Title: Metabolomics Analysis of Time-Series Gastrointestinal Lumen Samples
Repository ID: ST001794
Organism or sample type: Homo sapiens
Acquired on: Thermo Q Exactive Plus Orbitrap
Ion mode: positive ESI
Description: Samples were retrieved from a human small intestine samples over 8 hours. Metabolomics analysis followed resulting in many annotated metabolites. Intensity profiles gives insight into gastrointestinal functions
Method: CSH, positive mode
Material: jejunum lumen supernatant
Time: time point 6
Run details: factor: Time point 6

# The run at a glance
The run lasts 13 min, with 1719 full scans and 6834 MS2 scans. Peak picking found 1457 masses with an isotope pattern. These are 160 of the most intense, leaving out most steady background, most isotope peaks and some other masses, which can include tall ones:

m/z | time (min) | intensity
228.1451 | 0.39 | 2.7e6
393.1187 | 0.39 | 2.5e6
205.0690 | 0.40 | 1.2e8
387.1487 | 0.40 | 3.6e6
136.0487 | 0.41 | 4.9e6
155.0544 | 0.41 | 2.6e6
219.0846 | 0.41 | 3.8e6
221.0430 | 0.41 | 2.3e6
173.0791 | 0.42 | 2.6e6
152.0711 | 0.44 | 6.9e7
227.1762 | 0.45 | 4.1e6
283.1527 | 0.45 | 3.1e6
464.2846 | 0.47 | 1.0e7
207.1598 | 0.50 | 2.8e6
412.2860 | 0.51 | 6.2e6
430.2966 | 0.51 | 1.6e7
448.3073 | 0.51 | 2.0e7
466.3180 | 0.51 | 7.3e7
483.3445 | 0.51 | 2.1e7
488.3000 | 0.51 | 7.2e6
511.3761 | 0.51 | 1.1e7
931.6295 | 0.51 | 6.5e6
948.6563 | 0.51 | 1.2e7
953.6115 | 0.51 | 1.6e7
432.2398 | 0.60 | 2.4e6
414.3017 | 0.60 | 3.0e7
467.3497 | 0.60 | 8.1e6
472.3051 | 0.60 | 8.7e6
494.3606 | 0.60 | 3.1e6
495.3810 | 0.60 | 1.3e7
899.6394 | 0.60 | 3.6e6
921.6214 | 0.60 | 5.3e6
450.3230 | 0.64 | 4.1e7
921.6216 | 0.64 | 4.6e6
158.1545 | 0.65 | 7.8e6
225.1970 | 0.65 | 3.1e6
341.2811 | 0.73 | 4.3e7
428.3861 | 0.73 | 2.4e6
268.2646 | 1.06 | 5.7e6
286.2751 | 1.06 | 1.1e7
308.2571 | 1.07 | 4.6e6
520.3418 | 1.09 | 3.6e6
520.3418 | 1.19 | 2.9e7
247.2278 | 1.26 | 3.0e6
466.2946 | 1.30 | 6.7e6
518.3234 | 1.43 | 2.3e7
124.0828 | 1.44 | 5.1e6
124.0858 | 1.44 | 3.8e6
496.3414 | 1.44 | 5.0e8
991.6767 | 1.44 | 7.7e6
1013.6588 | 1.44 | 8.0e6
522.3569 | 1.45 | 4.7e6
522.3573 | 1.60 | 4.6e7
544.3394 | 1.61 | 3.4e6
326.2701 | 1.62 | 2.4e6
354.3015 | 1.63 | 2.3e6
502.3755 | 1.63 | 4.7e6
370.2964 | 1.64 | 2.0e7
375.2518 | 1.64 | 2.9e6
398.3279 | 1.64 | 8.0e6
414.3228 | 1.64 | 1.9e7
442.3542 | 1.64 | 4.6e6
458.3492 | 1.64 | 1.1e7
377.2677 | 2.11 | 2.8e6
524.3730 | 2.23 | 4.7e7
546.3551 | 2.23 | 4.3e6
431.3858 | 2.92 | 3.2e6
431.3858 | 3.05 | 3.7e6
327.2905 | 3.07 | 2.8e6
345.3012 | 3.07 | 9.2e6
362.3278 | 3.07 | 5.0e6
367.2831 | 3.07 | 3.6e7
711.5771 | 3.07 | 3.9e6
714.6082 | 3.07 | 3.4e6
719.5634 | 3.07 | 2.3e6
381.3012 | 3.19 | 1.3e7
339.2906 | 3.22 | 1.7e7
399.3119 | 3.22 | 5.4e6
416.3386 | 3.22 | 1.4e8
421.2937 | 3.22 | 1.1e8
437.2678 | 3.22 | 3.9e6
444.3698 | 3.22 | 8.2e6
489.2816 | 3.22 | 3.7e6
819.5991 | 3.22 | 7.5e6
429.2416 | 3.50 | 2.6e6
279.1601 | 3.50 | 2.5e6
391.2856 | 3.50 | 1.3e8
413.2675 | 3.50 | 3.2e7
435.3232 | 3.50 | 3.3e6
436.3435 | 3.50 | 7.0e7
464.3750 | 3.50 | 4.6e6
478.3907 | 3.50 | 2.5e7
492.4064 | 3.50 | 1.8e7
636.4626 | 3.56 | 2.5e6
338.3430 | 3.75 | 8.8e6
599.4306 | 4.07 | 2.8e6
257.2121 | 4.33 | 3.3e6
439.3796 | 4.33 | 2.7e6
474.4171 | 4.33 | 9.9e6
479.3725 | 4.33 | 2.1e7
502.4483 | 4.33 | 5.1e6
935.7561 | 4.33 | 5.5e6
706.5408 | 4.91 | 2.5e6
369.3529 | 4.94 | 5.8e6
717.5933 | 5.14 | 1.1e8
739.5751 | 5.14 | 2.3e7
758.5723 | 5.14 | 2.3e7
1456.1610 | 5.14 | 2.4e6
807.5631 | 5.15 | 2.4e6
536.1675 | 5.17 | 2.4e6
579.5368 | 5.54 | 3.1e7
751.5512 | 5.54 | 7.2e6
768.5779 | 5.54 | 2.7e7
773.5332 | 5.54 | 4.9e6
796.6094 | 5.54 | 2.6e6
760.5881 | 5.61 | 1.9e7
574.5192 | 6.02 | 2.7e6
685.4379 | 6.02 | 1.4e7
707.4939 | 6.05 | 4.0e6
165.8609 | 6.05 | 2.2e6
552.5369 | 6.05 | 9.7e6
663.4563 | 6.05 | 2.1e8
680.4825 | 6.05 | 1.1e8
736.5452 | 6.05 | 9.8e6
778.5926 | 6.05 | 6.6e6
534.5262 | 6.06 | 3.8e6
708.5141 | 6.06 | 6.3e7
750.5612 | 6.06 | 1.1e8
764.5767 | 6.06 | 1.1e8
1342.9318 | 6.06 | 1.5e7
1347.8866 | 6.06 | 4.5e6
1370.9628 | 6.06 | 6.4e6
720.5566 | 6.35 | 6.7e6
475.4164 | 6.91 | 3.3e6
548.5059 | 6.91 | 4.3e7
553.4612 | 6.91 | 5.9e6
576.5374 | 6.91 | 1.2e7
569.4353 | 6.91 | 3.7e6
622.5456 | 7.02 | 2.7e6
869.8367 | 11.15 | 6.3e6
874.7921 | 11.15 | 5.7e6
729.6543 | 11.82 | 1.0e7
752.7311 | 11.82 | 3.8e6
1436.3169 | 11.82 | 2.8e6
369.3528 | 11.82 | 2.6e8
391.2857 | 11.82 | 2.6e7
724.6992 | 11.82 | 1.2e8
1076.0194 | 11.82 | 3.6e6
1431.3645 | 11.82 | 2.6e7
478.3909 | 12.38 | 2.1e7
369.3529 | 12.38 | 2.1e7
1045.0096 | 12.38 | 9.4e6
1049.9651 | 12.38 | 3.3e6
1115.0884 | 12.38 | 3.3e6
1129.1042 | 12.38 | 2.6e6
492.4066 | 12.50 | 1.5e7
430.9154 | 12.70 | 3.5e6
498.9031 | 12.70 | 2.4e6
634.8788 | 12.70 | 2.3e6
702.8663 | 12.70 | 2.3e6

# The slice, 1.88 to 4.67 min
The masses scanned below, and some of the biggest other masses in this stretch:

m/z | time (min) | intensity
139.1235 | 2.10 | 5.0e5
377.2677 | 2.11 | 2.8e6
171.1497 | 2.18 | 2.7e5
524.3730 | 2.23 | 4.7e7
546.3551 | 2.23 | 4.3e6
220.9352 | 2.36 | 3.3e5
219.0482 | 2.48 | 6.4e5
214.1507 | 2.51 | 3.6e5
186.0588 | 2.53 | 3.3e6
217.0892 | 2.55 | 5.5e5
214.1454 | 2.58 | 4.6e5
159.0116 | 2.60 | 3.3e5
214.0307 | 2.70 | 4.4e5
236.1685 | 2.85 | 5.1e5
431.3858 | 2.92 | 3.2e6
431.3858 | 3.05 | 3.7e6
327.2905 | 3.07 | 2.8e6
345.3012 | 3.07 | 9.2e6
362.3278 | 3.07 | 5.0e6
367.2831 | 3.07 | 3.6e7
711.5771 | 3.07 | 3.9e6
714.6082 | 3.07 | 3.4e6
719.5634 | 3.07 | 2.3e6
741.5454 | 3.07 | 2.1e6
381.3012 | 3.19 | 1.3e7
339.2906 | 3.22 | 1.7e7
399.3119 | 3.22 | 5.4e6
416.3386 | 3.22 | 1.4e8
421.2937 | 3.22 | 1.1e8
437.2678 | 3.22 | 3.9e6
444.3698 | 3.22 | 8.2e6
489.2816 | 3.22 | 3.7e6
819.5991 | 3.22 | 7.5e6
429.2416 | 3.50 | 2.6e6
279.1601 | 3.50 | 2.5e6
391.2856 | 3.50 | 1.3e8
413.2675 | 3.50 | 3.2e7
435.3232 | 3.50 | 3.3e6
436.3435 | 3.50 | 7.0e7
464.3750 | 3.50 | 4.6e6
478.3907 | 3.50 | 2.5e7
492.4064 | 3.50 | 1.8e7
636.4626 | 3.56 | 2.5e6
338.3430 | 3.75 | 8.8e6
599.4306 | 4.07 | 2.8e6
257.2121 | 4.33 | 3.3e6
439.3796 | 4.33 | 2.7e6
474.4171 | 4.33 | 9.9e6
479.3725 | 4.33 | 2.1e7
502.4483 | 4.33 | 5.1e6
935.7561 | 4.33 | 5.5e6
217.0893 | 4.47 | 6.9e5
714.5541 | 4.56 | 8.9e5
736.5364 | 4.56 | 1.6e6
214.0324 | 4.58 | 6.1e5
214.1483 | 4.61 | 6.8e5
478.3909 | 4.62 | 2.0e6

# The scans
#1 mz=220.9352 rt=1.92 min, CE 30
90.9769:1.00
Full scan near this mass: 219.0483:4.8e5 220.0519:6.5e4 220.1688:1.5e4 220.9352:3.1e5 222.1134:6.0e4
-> Likely inorganic or metal-containing ion. (p = 0.65)

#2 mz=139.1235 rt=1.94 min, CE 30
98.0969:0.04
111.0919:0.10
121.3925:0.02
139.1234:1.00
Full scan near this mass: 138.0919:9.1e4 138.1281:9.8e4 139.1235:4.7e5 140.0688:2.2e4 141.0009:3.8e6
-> Neutral losses: C2H4 to 111.0919. Fragment formulas: 111.0919 C6H11N2+, 98.0969 C6H12N+. Ion formula C8H15N2+; adduct and structure open. (p = 0.99)

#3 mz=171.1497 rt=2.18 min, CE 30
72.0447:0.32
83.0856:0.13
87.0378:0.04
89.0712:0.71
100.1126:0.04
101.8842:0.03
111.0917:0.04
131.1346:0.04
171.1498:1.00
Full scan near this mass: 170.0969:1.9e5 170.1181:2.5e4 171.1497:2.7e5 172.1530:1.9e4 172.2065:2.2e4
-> Assigned ions: 111.0917 C6H11N2+, 89.0712 C3H9N2O+, 83.0856 C6H11+, 72.0447 C3H6NO+. Likely formula C9H18N2O ([M+H]+, ion C9H19N2O+). (p = 0.90).
Ranked candidates for C9H18N2O [M+H]+: 14% 3-Cyclohexyl-1,1-dimethylurea, CN(C)C(=O)NC1CCCCC1 | 86% not listed

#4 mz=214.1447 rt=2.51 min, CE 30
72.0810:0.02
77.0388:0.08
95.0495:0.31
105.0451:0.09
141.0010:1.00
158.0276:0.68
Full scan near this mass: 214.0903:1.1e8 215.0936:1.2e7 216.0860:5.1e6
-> By mass alone: 95.0495 C6H7O+. No formula scored well. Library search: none. The spectrum may be mixed.

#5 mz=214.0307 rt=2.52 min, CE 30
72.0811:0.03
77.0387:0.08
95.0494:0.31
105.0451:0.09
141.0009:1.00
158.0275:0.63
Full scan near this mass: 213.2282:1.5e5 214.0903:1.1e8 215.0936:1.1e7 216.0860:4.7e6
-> No formula scored well. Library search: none. The spectrum may be mixed.

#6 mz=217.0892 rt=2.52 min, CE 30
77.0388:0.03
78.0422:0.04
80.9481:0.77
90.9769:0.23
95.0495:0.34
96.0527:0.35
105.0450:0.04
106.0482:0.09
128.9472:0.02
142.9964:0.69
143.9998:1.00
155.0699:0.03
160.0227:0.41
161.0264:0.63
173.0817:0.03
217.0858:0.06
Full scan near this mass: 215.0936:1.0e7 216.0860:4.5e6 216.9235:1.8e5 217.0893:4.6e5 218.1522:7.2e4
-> Neutral losses: C4H8 to 161.0264. By mass alone: 95.0495 C6H7O+. No formula scored well. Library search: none.

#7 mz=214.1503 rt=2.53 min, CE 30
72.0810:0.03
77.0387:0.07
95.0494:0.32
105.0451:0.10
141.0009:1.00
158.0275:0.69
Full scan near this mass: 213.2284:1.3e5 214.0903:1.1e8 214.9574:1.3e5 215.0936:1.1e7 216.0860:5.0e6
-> No formula scored well. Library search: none. The spectrum may be mixed.

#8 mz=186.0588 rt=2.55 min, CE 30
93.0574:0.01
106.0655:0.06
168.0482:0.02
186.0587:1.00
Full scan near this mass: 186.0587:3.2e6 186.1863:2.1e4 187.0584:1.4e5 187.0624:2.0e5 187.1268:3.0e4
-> Neutral losses: H2O to 168.0482. Best ion formula, uncertain: C8H12NO2S+. This spectrum alone may not be enough to confirm it. (p = 0.73)

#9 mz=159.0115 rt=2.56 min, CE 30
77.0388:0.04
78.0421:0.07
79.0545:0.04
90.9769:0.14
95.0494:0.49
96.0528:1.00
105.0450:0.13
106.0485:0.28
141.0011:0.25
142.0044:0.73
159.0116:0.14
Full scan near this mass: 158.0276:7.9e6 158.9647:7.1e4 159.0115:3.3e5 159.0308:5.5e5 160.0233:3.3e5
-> Ion formula C6H7O3S+; adduct and structure open. Some main peaks are unassigned, so the spectrum may be mixed. The spectrum may be mixed.

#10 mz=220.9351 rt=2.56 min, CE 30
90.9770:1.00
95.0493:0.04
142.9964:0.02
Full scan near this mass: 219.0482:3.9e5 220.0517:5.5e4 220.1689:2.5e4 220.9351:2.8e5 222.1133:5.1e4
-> Likely inorganic or metal-containing ion. (p = 0.65)

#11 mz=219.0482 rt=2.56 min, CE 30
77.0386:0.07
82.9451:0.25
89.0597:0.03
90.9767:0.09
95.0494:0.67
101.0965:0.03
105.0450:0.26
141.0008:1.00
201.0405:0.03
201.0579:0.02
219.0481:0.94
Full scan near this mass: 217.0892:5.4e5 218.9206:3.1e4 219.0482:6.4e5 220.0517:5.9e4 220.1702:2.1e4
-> Neutral losses: C6H6 to 141.0008. [M+H]+ of C12H10O2S, probably Diphenylsulfone, O=S(=O)(c1ccccc1)c1ccccc1. (p = 0.87). Likely class: Benzene and substituted derivatives.
Ranked candidates for C12H10O2S [M+H]+: 87% Diphenylsulfone, O=S(=O)(c1ccccc1)c1ccccc1 | 13% not listed

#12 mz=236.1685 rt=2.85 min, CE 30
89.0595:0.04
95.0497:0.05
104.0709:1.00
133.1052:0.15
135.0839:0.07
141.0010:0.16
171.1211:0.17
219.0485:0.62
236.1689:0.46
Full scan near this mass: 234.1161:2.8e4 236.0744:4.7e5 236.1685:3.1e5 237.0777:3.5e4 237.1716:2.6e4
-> By mass alone: 104.0709 C4H10NO2+. No formula scored well. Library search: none. The spectrum may be mixed.

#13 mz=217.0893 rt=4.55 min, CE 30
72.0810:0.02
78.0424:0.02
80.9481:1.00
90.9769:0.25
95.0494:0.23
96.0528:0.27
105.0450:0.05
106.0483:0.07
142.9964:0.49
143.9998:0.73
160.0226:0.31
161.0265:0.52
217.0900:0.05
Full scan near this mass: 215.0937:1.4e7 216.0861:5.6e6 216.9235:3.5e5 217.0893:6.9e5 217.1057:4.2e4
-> Neutral losses: C4H8 to 161.0265. By mass alone: 95.0494 C6H7O+. No formula scored well. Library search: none.

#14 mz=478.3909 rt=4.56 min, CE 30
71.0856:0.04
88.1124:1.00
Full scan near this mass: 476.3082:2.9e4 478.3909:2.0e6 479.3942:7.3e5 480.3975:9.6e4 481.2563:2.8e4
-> Best ion formula, uncertain: C29H52NO4+. (p = 0.74)

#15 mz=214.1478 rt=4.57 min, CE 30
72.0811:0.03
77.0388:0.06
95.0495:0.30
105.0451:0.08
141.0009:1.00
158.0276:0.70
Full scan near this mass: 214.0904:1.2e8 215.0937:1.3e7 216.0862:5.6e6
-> No formula scored well. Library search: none. The spectrum may be mixed.

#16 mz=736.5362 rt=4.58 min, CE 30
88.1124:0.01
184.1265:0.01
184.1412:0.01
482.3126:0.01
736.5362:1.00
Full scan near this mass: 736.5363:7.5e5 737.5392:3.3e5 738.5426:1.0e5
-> Tentatively the lipid HexCer 34:2;O3 (C40H75NO9, [M+Na]+). This ion alone may not settle the call. (p = 0.68)

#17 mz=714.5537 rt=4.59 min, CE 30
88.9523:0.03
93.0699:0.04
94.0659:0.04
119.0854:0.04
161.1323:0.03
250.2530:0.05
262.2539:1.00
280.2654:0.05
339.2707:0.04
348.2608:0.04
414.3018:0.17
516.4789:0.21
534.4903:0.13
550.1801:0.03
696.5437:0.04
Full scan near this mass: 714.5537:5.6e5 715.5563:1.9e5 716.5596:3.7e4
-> Elutes with scan 16, and together they fit one molecule, C40H75NO9, as [M+Na]+ there and [M+H]+ here. Neutral losses: C6H12O6 to 534.4903. Assigned product ions: 696.5437 C40H74NO8+, 534.4903 C34H64NO3+, 516.4789 C34H62NO2+, 280.2654 C18H34NO+, 262.2539 C18H32N+, 250.2530 C17H32N+. Likely the lipid HexCer 34:2;O3 (C40H75NO9, [M+H]+). (p = 0.71)

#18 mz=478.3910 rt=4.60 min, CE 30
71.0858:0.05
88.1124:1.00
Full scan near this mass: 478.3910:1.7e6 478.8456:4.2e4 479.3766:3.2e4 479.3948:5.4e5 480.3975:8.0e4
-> Best ion formula, uncertain: C29H52NO4+. (p = 0.89)

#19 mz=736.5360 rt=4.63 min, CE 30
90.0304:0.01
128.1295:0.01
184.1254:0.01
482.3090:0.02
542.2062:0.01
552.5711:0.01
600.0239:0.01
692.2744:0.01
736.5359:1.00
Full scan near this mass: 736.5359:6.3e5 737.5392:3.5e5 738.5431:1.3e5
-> Comes out with scan 17, and together they fit one molecule, C40H75NO9, as [M+H]+ there and [M+Na]+ here. The ion is then C40H75NNaO9+.

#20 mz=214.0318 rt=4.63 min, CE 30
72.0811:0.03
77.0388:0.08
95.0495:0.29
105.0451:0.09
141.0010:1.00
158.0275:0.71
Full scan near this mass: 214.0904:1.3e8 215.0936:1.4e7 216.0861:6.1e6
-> No formula scored well. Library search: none. The spectrum may be mixed.

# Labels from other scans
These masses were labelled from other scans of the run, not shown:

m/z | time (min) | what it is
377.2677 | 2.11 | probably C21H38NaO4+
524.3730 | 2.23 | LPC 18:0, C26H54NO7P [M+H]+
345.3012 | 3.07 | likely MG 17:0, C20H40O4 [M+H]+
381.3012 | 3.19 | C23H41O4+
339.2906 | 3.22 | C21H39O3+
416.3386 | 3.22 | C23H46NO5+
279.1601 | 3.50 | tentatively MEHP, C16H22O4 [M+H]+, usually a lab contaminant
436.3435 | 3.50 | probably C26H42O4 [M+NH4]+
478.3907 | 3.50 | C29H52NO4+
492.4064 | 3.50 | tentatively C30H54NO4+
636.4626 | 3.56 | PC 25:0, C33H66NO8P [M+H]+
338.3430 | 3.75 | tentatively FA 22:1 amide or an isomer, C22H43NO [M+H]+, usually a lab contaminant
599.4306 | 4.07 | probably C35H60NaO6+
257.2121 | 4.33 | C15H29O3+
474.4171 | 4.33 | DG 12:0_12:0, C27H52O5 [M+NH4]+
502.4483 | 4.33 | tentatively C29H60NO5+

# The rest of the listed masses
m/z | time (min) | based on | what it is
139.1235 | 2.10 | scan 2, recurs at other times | C8H15N2+ (perhaps background, or a peak's tail)
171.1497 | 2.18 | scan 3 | probably C9H18N2O [M+H]+
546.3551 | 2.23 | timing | probably [M+Na]+ of the molecule that gives 524.3730 (LPC 18:0)
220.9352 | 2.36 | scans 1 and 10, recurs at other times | probably an inorganic or metal-containing ion (perhaps background, or a peak's tail)
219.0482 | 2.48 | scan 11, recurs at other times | likely Diphenylsulfone, C12H10O2S [M+H]+, usually a lab contaminant (perhaps background, or a peak's tail)
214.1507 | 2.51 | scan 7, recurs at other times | unknown (perhaps background, or a peak's tail)
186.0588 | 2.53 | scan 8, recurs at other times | tentatively C8H12NO2S+ (perhaps background, or a peak's tail)
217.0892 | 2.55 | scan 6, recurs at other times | unknown (perhaps background, or a peak's tail)
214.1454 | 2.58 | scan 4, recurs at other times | unknown (perhaps background, or a peak's tail)
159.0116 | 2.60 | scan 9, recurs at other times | probably C6H7O3S+ (the spectrum may be mixed) (perhaps background, or a peak's tail)
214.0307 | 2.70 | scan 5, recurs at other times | unknown (perhaps background, or a peak's tail)
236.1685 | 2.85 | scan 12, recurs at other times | unknown (perhaps background, or a peak's tail)
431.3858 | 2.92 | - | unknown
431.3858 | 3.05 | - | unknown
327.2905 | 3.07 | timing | probably [M+H-H2O]+ of the molecule that gives 345.3012 (likely MG 17:0)
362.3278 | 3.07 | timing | probably [M+NH4]+ of the molecule that gives 345.3012 (likely MG 17:0)
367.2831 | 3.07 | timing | probably [M+Na]+ of the molecule that gives 345.3012 (likely MG 17:0)
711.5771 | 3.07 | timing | probably [2M+Na]+ of the molecule that gives 345.3012 (likely MG 17:0)
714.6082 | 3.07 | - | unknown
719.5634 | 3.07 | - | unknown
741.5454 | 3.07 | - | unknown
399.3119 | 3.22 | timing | probably [M+H]+ of the molecule that gives 416.3386 (C23H42O5)
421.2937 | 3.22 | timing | probably [M+Na]+ of the molecule that gives 416.3386 (C23H42O5)
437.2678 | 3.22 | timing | probably [M+K]+ of the molecule that gives 416.3386 (C23H42O5)
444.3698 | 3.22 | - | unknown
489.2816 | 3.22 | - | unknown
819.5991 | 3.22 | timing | probably [2M+Na]+ of the molecule that gives 416.3386 (C23H42O5)
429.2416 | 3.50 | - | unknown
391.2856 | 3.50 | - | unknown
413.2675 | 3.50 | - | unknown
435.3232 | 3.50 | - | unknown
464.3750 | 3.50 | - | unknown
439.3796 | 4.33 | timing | probably [M+H-H2O]+ of the molecule that gives 474.4171 (DG 12:0_12:0)
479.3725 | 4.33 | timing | probably [M+Na]+ of the molecule that gives 474.4171 (DG 12:0_12:0)
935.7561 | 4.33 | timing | probably [2M+Na]+ of the molecule that gives 474.4171 (DG 12:0_12:0)
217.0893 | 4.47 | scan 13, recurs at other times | unknown (perhaps background, or a peak's tail)
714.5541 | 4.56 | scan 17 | likely HexCer 34:2;O3, C40H75NO9 [M+H]+
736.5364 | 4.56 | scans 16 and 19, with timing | probably [M+Na]+ of the molecule that gives 714.5541 (likely HexCer 34:2;O3)
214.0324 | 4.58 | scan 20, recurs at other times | unknown (perhaps background, or a peak's tail)
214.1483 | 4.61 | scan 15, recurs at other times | unknown (perhaps background, or a peak's tail)
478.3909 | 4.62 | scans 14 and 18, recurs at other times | tentatively C29H52NO4+ (perhaps background, or a peak's tail)

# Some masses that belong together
- At 2.23 min, 2 masses probably come from one molecule, LPC 18:0 (C26H54NO7P): 524.3730 [M+H]+ and 546.3551 [M+Na]+.
- At 3.07 min, 5 masses probably come from one molecule, likely MG 17:0 (C20H40O4): 345.3012 [M+H]+, 367.2831 [M+Na]+, 362.3278 [M+NH4]+, 327.2905 [M+H-H2O]+ and 711.5771 [2M+Na]+.
- At 3.22 min, 5 masses probably come from one molecule, C23H42O5: 416.3386 [M+NH4]+, 399.3119 [M+H]+, 421.2937 [M+Na]+, 437.2678 [M+K]+ and 819.5991 [2M+Na]+.
- At 4.33 min, 4 masses probably come from one molecule, DG 12:0_12:0 (C27H52O5): 474.4171 [M+NH4]+, 479.3725 [M+Na]+, 439.3796 [M+H-H2O]+ and 935.7561 [2M+Na]+.
- At 4.56 min, 2 masses probably come from one molecule, likely HexCer 34:2;O3 (C40H75NO9): 714.5541 [M+H]+ and 736.5364 [M+Na]+.